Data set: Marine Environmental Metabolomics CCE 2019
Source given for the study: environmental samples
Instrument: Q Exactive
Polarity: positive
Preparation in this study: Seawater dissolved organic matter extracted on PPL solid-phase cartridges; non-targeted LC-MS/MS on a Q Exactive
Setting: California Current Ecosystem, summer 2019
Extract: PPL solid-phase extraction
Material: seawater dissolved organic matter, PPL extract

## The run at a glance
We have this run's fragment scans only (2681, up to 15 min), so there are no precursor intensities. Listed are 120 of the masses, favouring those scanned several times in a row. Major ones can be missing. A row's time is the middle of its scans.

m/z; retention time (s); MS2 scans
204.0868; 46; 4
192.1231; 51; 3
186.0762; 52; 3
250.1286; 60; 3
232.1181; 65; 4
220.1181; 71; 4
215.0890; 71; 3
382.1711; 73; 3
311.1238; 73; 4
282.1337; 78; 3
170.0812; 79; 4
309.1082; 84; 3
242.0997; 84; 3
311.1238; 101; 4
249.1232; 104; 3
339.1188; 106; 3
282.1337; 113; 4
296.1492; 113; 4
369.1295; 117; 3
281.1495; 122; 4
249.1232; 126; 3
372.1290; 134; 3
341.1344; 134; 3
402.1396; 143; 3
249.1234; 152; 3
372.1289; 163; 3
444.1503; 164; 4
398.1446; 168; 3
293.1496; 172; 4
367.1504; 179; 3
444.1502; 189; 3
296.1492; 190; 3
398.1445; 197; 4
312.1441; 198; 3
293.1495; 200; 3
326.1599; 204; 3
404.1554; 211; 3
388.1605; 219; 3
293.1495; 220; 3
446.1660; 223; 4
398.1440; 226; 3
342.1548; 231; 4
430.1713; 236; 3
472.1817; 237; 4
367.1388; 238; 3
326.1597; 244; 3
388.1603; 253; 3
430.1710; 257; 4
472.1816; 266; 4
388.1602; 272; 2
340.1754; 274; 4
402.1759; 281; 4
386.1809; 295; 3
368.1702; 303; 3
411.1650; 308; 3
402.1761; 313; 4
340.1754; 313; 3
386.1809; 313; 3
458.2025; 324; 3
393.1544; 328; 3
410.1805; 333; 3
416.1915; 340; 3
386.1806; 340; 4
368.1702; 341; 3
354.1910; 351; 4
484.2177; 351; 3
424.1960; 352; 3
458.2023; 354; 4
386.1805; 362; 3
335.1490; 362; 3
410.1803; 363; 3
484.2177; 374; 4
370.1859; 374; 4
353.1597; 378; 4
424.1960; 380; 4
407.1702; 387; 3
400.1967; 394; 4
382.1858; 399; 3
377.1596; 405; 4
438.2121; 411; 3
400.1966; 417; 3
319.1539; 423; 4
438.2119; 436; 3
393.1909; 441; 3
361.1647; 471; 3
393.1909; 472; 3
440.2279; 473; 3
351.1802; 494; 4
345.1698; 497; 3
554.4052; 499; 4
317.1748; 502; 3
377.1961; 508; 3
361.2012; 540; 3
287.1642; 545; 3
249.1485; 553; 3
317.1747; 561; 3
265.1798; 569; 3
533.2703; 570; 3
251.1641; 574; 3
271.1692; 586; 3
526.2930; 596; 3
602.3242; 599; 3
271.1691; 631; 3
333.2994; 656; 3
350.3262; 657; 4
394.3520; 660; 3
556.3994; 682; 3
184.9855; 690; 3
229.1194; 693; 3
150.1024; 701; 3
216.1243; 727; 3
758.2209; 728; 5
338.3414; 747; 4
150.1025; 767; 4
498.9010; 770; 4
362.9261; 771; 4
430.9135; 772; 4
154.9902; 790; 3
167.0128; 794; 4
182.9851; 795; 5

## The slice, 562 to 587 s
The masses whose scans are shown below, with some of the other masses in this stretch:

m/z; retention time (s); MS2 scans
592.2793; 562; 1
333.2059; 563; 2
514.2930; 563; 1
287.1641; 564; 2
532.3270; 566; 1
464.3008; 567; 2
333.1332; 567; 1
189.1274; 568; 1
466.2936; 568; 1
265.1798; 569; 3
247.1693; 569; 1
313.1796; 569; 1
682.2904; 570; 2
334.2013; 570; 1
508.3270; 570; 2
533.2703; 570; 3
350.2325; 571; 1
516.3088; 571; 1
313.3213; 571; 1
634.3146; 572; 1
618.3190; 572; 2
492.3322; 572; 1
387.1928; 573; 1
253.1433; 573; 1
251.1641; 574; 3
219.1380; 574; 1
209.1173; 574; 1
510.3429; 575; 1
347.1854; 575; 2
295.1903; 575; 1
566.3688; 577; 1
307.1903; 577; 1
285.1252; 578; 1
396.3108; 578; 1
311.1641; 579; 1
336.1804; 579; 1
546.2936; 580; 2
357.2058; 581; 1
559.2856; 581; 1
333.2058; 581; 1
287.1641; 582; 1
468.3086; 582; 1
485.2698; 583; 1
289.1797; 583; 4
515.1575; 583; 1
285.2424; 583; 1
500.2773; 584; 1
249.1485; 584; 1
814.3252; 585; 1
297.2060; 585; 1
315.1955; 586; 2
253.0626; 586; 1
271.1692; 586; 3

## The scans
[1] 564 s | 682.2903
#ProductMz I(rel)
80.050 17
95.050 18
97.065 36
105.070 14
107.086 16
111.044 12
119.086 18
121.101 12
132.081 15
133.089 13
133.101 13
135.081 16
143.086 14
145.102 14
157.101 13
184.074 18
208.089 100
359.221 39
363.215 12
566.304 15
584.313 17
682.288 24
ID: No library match. No confident formula. By mass alone: 143.086 C11H11+, 135.081 C9H11O+, 132.081 C9H10N+, 119.086 C9H11+, 111.044 C6H7O2+, 107.086 C8H11+, 105.070 C8H9+, 97.065 C6H9O+, 95.050 C6H7O+, 80.050 C5H6N+.

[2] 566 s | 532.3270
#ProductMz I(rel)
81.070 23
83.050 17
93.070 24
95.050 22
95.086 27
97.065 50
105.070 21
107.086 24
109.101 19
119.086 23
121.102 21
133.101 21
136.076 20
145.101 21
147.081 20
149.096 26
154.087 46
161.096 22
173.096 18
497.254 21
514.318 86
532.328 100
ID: Ion formula C30H46NO7+; adduct and structure open. A better scan would help confirm this.
Fragment ions:
- 532.328 C30H46NO7+ precursor
- 514.318 C30H44NO6+
- 161.096 C11H13O+
- 154.087 C8H12NO2+
- 149.096 C10H13O+
- 147.081 C10H11O+
- 136.076 C8H10NO+
- 121.102 C9H13+
- 119.086 C9H11+
- 109.101 C8H13+
- 107.086 C8H11+
- 105.070 C8H9+
- 97.065 C6H9O+
- 95.086 C7H11+
- 95.050 C6H7O+
- 93.070 C7H9+
- 83.050 C5H7O+
- 81.070 C6H9+

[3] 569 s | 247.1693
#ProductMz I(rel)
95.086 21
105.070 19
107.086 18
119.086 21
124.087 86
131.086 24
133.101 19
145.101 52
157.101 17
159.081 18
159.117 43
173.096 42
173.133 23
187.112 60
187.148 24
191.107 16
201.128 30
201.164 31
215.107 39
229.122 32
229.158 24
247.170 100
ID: Ion formula C16H23O2+; adduct and structure open.
Fragment ions:
- 247.170 C16H23O2+ precursor
- 201.164 C15H21+
- 201.128 C14H17O+
- 191.107 C12H15O2+
- 187.148 C14H19+
- 187.112 C13H15O+
- 173.133 C13H17+
- 159.117 C12H15+
- 159.081 C11H11O+
- 131.086 C10H11+
- 119.086 C9H11+
- 107.086 C8H11+
- 105.070 C8H9+
- 95.086 C7H11+

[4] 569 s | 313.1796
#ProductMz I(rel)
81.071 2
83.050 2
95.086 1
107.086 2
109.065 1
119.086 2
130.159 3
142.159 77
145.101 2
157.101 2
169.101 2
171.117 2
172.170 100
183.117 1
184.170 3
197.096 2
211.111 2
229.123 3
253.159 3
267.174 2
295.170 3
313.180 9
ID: Ion formula probably C20H25O3+. Much of the strong signal is not assigned to this ion.

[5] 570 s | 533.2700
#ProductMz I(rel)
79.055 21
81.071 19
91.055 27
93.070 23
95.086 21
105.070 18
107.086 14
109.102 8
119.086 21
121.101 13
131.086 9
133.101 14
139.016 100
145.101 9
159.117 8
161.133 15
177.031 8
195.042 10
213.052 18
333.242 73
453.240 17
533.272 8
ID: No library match. Tentative formulas, best first: C26H46O7PS+ 0.10. By mass alone: 161.133 C12H17+, 159.117 C12H15+, 131.086 C10H11+, 121.101 C9H13+, 119.086 C9H11+, 109.102 C8H13+, 107.086 C8H11+, 105.070 C8H9+, 95.086 C7H11+, 93.070 C7H9+, 91.055 C7H7+, 81.071 C6H9+, 79.055 C6H7+. Commonly read as 91.055 (benzyl or tropylium), though other structures fit.

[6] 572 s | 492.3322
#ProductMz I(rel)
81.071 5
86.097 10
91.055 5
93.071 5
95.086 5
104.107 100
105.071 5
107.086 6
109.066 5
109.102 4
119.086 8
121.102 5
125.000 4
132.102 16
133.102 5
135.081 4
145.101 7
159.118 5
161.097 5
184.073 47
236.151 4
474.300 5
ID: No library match. Tentative formulas, best first: C28H46NO6+ 0.90. Assuming C28H46NO6+: fragment formulas: 236.151 C10H22NO5+, 161.097 C11H13O+, 159.118 C12H15+, 135.081 C9H11O+, 132.102 C6H14NO2+, 121.102 C9H13+, 119.086 C9H11+, 109.102 C8H13+, 109.066 C7H9O+, 107.086 C8H11+, 105.071 C8H9+, 104.107 C5H14NO+, 95.086 C7H11+, 93.071 C7H9+, 91.055 C7H7+, 86.097 C5H12N+, 81.071 C6H9+.

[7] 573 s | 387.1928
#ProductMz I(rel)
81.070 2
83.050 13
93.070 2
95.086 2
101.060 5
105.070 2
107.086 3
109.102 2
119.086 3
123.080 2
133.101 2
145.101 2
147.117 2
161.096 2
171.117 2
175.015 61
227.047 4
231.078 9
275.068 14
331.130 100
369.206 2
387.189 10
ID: Ion formula probably C21H27N2O5+.
Fragment ions:
- 387.189 C21H27N2O5+ precursor
- 331.130 C17H19N2O5+
- 275.068 C13H11N2O5+
- 101.060 C5H9O2+
- 83.050 C5H7O+

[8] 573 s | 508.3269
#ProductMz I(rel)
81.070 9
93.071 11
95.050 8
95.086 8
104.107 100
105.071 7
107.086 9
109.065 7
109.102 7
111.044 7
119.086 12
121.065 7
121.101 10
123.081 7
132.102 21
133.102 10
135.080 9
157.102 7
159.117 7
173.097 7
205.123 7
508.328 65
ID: Ion formula probably C28H46NO7+. A better scan would help confirm this.
Fragment ions:
- 508.328 C28H46NO7+ precursor
- 205.123 C13H17O2+
- 159.117 C12H15+
- 135.080 C9H11O+
- 132.102 C6H14NO2+
- 123.081 C8H11O+
- 121.101 C9H13+
- 121.065 C8H9O+
- 119.086 C9H11+
- 111.044 C6H7O2+
- 109.102 C8H13+
- 109.065 C7H9O+
- 107.086 C8H11+
- 105.071 C8H9+
- 104.107 C5H14NO+
- 95.086 C7H11+
- 95.050 C6H7O+
- 93.071 C7H9+
- 81.070 C6H9+

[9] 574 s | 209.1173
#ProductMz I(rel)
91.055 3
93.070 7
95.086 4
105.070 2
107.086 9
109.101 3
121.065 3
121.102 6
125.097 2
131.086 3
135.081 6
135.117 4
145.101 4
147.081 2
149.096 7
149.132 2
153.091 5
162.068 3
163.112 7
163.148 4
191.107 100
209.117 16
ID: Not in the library, but it fragments like Loliolide (CC1(C)CC(O)CC2(C)OC(=O)C=C12) offset by +12.0000 = +C. 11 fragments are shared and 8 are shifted. So [M+H]+ of C12H16O3. Treat the relationship as a lead only.
Fragment ions:
- 209.117 C12H17O3+ precursor
- 191.107 C12H15O2+
- 163.112 C11H15O+
- 149.096 C10H13O+
- 147.081 C10H11O+
- 135.117 C10H15+
- 135.081 C9H11O+
- 131.086 C10H11+
- 121.102 C9H13+
- 121.065 C8H9O+
- 109.101 C8H13+
- 107.086 C8H11+
- 105.070 C8H9+
- 95.086 C7H11+
- 93.070 C7H9+
- 91.055 C7H7+

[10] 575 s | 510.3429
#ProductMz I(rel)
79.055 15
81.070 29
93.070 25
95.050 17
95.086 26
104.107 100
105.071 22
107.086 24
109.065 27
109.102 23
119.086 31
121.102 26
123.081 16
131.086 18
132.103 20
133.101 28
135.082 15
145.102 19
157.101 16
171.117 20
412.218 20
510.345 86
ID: [M+H]+ of C28H47NO7; a weak lead is LDGCC 18:4, CCC=CCC=CCC=CCC=CCCCCC(=O)OCC(O)COC(OCC[N+](C)(C)C)C(=O)[O-] or something close to it.
Fragment ions:
- 510.345 C28H48NO7+ precursor
- 171.117 C13H15+
- 135.082 C9H11O+
- 132.103 C6H14NO2+
- 131.086 C10H11+
- 123.081 C8H11O+
- 121.102 C9H13+
- 119.086 C9H11+
- 109.102 C8H13+
- 109.065 C7H9O+
- 107.086 C8H11+
- 105.071 C8H9+
- 104.107 C5H14NO+
- 95.086 C7H11+
- 95.050 C6H7O+
- 93.070 C7H9+
- 81.070 C6H9+
- 79.055 C6H7+

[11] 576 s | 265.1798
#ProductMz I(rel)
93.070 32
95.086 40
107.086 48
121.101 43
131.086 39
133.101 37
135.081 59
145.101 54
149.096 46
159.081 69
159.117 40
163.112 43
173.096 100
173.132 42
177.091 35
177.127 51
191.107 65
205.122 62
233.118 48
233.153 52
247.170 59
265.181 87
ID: Ion formula C16H25O3+; adduct and structure open.
Fragment ions:
- 265.181 C16H25O3+ precursor
- 247.170 C16H23O2+
- 233.153 C15H21O2+
- 205.122 C13H17O2+
- 191.107 C12H15O2+
- 177.127 C12H17O+
- 177.091 C11H13O2+
- 173.132 C13H17+
- 163.112 C11H15O+
- 159.117 C12H15+
- 149.096 C10H13O+
- 135.081 C9H11O+
- 131.086 C10H11+
- 121.101 C9H13+
- 107.086 C8H11+
- 95.086 C7H11+
- 93.070 C7H9+

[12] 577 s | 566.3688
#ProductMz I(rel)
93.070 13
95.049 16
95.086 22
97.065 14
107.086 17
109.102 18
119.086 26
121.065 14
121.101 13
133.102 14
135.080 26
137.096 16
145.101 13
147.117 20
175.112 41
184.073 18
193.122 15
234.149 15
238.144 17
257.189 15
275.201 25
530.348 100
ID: Ion formula C31H52NO8+; adduct and structure open.
Fragment ions:
- 530.348 C31H48NO6+
- 275.201 C18H27O2+
- 238.144 C13H20NO3+
- 234.149 C14H20NO2+
- 193.122 C12H17O2+
- 175.112 C12H15O+
- 147.117 C11H15+
- 137.096 C9H13O+
- 135.080 C9H11O+
- 121.101 C9H13+
- 121.065 C8H9O+
- 119.086 C9H11+
- 109.102 C8H13+
- 107.086 C8H11+
- 97.065 C6H9O+
- 95.086 C7H11+
- 95.049 C6H7O+
- 93.070 C7H9+

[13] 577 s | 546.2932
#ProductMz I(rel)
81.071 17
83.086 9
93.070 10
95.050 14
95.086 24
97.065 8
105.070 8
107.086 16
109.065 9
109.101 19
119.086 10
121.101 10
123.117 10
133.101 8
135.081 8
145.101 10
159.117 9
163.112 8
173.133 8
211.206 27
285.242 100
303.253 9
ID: Tentatively the lipid SQMG 14:0 (C23H44O11S, [M+NH4]+).
Fragment ions:
- 303.253 C17H35O4+
- 285.242 C17H33O3+
- 211.206 C14H27O+
- 173.133 C13H17+
- 163.112 C11H15O+
- 159.117 C12H15+
- 135.081 C9H11O+
- 123.117 C9H15+
- 121.101 C9H13+
- 119.086 C9H11+
- 109.101 C8H13+
- 109.065 C7H9O+
- 107.086 C8H11+
- 105.070 C8H9+
- 97.065 C6H9O+
- 95.086 C7H11+
- 95.050 C6H7O+
- 93.070 C7H9+
- 83.086 C6H11+
- 81.071 C6H9+

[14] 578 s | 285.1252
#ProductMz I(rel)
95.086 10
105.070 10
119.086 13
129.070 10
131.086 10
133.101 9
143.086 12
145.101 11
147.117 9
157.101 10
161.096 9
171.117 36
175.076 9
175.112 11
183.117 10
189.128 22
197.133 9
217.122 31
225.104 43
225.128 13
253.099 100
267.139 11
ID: Ion formula probably C15H22ClO3+.
Fragment ions:
- 253.099 C14H18ClO2+
- 225.104 C13H18ClO+
- 217.122 C14H17O2+
- 197.133 C15H17+
- 189.128 C13H17O+
- 183.117 C14H15+
- 175.112 C12H15O+
- 171.117 C13H15+
- 161.096 C11H13O+
- 147.117 C11H15+
- 143.086 C11H11+
- 131.086 C10H11+
- 129.070 C10H9+
- 119.086 C9H11+
- 105.070 C8H9+
- 95.086 C7H11+

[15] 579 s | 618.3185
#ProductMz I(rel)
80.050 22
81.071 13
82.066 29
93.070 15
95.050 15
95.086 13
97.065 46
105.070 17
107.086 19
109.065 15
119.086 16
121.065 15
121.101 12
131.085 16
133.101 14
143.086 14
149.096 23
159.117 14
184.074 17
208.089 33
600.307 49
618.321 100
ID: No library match. Tentative formulas, best first: C35H44N3O7+ 0.18; C26H54NO11P2+ 0.12. By mass alone: 159.117 C12H15+, 149.096 C10H13O+, 143.086 C11H11+, 131.085 C10H11+, 121.101 C9H13+, 119.086 C9H11+, 109.065 C7H9O+, 107.086 C8H11+, 105.070 C8H9+, 97.065 C6H9O+, 95.086 C7H11+, 95.050 C6H7O+, 93.070 C7H9+, 82.066 C5H8N+, 81.071 C6H9+, 80.050 C5H6N+.

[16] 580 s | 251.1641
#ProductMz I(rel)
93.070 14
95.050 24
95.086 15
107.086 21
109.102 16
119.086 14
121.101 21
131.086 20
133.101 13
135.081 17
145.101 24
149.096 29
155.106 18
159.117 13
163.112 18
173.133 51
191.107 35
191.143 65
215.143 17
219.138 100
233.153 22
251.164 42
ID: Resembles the [M+H-H2O]+ spectrum of artemisinin (CC1CCC2C(C)C(=O)OC3OC4(C)CCC1C32OO4, m/z 265.1434); the precursor differs by +H2 -O. (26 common, 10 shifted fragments) That gives C15H23O3+. Reads as a carbonyl reduced to CH2. The scaffold is a hypothesis.
Fragment ions:
- 251.164 C15H23O3+ precursor
- 219.138 C14H19O2+
- 215.143 C15H19O+
- 191.143 C13H19O+
- 191.107 C12H15O2+
- 173.133 C13H17+
- 163.112 C11H15O+
- 159.117 C12H15+
- 149.096 C10H13O+
- 135.081 C9H11O+
- 131.086 C10H11+
- 121.101 C9H13+
- 119.086 C9H11+
- 109.102 C8H13+
- 107.086 C8H11+
- 95.086 C7H11+
- 95.050 C6H7O+
- 93.070 C7H9+

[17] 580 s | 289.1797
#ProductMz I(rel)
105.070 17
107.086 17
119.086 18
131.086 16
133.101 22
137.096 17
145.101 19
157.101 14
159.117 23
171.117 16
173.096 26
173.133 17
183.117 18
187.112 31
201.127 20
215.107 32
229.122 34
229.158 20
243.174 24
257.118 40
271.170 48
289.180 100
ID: Ion formula C18H25O3+; adduct and structure open.
Fragment ions:
- 289.180 C18H25O3+ precursor
- 271.170 C18H23O2+
- 229.122 C15H17O2+
- 215.107 C14H15O2+
- 201.127 C14H17O+
- 187.112 C13H15O+
- 183.117 C14H15+
- 173.133 C13H17+
- 171.117 C13H15+
- 159.117 C12H15+
- 137.096 C9H13O+
- 131.086 C10H11+
- 119.086 C9H11+
- 107.086 C8H11+
- 105.070 C8H9+

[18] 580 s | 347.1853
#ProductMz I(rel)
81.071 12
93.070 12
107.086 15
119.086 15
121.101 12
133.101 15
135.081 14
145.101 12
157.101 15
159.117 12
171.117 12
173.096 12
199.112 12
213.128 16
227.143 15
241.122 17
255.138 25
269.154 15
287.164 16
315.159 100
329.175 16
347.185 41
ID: Ion formula C20H27O5+; adduct and structure open.
Fragment ions:
- 347.185 C20H27O5+ precursor
- 329.175 C20H25O4+
- 315.159 C19H23O4+
- 287.164 C18H23O3+
- 269.154 C18H21O2+
- 255.138 C17H19O2+
- 213.128 C15H17O+
- 199.112 C14H15O+
- 171.117 C13H15+
- 159.117 C12H15+
- 135.081 C9H11O+
- 121.101 C9H13+
- 119.086 C9H11+
- 107.086 C8H11+
- 93.070 C7H9+
- 81.071 C6H9+

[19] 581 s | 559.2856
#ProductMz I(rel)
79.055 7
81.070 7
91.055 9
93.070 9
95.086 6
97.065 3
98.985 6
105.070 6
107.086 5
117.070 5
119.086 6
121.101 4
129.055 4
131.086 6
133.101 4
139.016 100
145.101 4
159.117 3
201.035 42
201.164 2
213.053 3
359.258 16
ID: Ion formula probably C28H48O7PS+.
Fragment ions:
- 359.258 C23H35O3+
- 139.016 C3H8O4P+
- 131.086 C10H11+
- 121.101 C9H13+
- 119.086 C9H11+
- 117.070 C9H9+
- 107.086 C8H11+
- 105.070 C8H9+
- 98.985 H4O4P+
- 95.086 C7H11+
- 93.070 C7H9+
- 91.055 C7H7+
- 81.070 C6H9+
- 79.055 C6H7+

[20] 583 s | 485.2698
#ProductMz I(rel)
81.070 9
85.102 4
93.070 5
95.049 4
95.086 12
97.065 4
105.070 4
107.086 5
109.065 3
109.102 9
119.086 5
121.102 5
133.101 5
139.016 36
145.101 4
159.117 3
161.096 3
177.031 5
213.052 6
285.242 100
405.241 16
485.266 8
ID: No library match. No confident formula. By mass alone: 109.102 C8H13+, 107.086 C8H11+, 95.086 C7H11+, 81.070 C6H9+.

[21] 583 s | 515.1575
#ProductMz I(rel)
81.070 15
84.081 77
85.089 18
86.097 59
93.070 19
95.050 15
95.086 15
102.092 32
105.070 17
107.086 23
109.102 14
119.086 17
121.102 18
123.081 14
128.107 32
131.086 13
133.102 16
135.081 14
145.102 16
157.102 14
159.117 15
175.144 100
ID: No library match. No confident formula. By mass alone: 159.117 C12H15+, 135.081 C9H11O+, 131.086 C10H11+, 128.107 C7H14NO+, 123.081 C8H11O+, 121.102 C9H13+, 119.086 C9H11+, 109.102 C8H13+, 107.086 C8H11+, 105.070 C8H9+, 102.092 C5H12NO+, 95.086 C7H11+, 95.050 C6H7O+, 93.070 C7H9+, 86.097 C5H12N+, 84.081 C5H10N+, 81.070 C6H9+. Commonly read as 86.097 (leucine or isoleucine immonium), 84.081 (lysine or pipecolate immonium), though other structures fit.

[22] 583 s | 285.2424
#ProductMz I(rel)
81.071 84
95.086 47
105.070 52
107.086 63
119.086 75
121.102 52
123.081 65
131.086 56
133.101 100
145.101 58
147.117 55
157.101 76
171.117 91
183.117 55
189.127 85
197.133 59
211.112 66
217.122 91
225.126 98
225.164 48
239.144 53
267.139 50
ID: Ion formula C17H33O3+; adduct and structure open. A better scan would help confirm this.

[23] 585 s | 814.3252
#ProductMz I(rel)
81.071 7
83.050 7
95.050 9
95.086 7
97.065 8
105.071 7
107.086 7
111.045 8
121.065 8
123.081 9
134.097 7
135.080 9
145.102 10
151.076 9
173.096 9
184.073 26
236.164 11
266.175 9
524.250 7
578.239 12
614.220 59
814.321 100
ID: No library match. No confident formula. By mass alone: 134.097 C9H12N+, 123.081 C8H11O+, 121.065 C8H9O+, 111.045 C6H7O2+, 107.086 C8H11+, 105.071 C8H9+, 97.065 C6H9O+, 95.086 C7H11+, 95.050 C6H7O+, 83.050 C5H7O+, 81.071 C6H9+.

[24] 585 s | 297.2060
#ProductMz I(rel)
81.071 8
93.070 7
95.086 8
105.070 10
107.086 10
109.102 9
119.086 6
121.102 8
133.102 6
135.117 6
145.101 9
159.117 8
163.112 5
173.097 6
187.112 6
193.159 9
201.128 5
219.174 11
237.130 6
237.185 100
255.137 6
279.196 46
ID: Ion formula C17H29O4+; adduct and structure open.
Fragment ions:
- 279.196 C17H27O3+
- 237.185 C15H25O2+
- 201.128 C14H17O+
- 193.159 C13H21O+
- 163.112 C11H15O+
- 159.117 C12H15+
- 135.117 C10H15+
- 121.102 C9H13+
- 119.086 C9H11+
- 109.102 C8H13+
- 107.086 C8H11+
- 105.070 C8H9+
- 95.086 C7H11+
- 93.070 C7H9+
- 81.071 C6H9+

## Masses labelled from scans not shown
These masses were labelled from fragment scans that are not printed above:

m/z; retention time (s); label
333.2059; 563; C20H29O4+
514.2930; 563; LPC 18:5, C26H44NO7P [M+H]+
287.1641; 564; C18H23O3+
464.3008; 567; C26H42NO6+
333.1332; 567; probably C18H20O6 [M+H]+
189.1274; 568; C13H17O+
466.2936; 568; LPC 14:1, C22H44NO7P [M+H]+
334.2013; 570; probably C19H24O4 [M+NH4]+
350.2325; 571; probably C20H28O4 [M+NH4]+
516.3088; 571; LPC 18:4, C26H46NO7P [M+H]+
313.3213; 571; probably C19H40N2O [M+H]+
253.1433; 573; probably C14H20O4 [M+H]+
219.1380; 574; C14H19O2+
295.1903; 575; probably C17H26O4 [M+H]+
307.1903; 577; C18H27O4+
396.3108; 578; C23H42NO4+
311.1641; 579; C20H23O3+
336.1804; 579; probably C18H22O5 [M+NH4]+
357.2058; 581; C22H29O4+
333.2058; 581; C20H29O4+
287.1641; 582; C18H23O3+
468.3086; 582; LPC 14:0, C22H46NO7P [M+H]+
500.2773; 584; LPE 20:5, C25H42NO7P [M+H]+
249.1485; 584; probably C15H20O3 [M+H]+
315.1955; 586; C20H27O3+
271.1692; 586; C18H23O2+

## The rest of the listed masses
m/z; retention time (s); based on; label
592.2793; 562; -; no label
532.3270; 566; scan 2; probably C30H46NO7+
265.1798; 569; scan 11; C16H25O3+
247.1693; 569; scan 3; C16H23O2+
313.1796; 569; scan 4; tentatively C20H25O3+ (the spectrum may be mixed)
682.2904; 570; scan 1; no label
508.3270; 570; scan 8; tentatively C28H46NO7+
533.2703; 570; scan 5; no label
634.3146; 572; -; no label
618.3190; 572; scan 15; no label
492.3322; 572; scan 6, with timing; probably [M+H-H2O]+ of the molecule that gives 510.3429 (tentatively LDGCC 18:4 or an isomer)
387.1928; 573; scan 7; tentatively C21H27N2O5+
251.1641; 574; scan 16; C15H23O3+
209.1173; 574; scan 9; probably C12H16O3 [M+H]+
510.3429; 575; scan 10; tentatively LDGCC 18:4 or an isomer, C28H47NO7 [M+H]+
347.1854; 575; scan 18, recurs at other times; C20H27O5+ (perhaps background, or a peak's tail)
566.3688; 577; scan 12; C31H52NO8+
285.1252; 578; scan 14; tentatively C15H22ClO3+
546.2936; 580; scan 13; tentatively SQMG 14:0, C23H44O11S [M+NH4]+
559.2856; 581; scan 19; tentatively C28H48O7PS+
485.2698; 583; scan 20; no label
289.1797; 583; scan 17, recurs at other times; C18H25O3+ (perhaps background, or a peak's tail)
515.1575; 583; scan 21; no label
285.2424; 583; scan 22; probably C17H33O3+
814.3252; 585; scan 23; no label
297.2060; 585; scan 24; C17H29O4+
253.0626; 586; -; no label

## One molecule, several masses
- At 575 s, 2 masses probably come from one molecule, tentatively LDGCC 18:4 or an isomer (C28H47NO7): 510.3429 [M+H]+ and 492.3322 [M+H-H2O]+.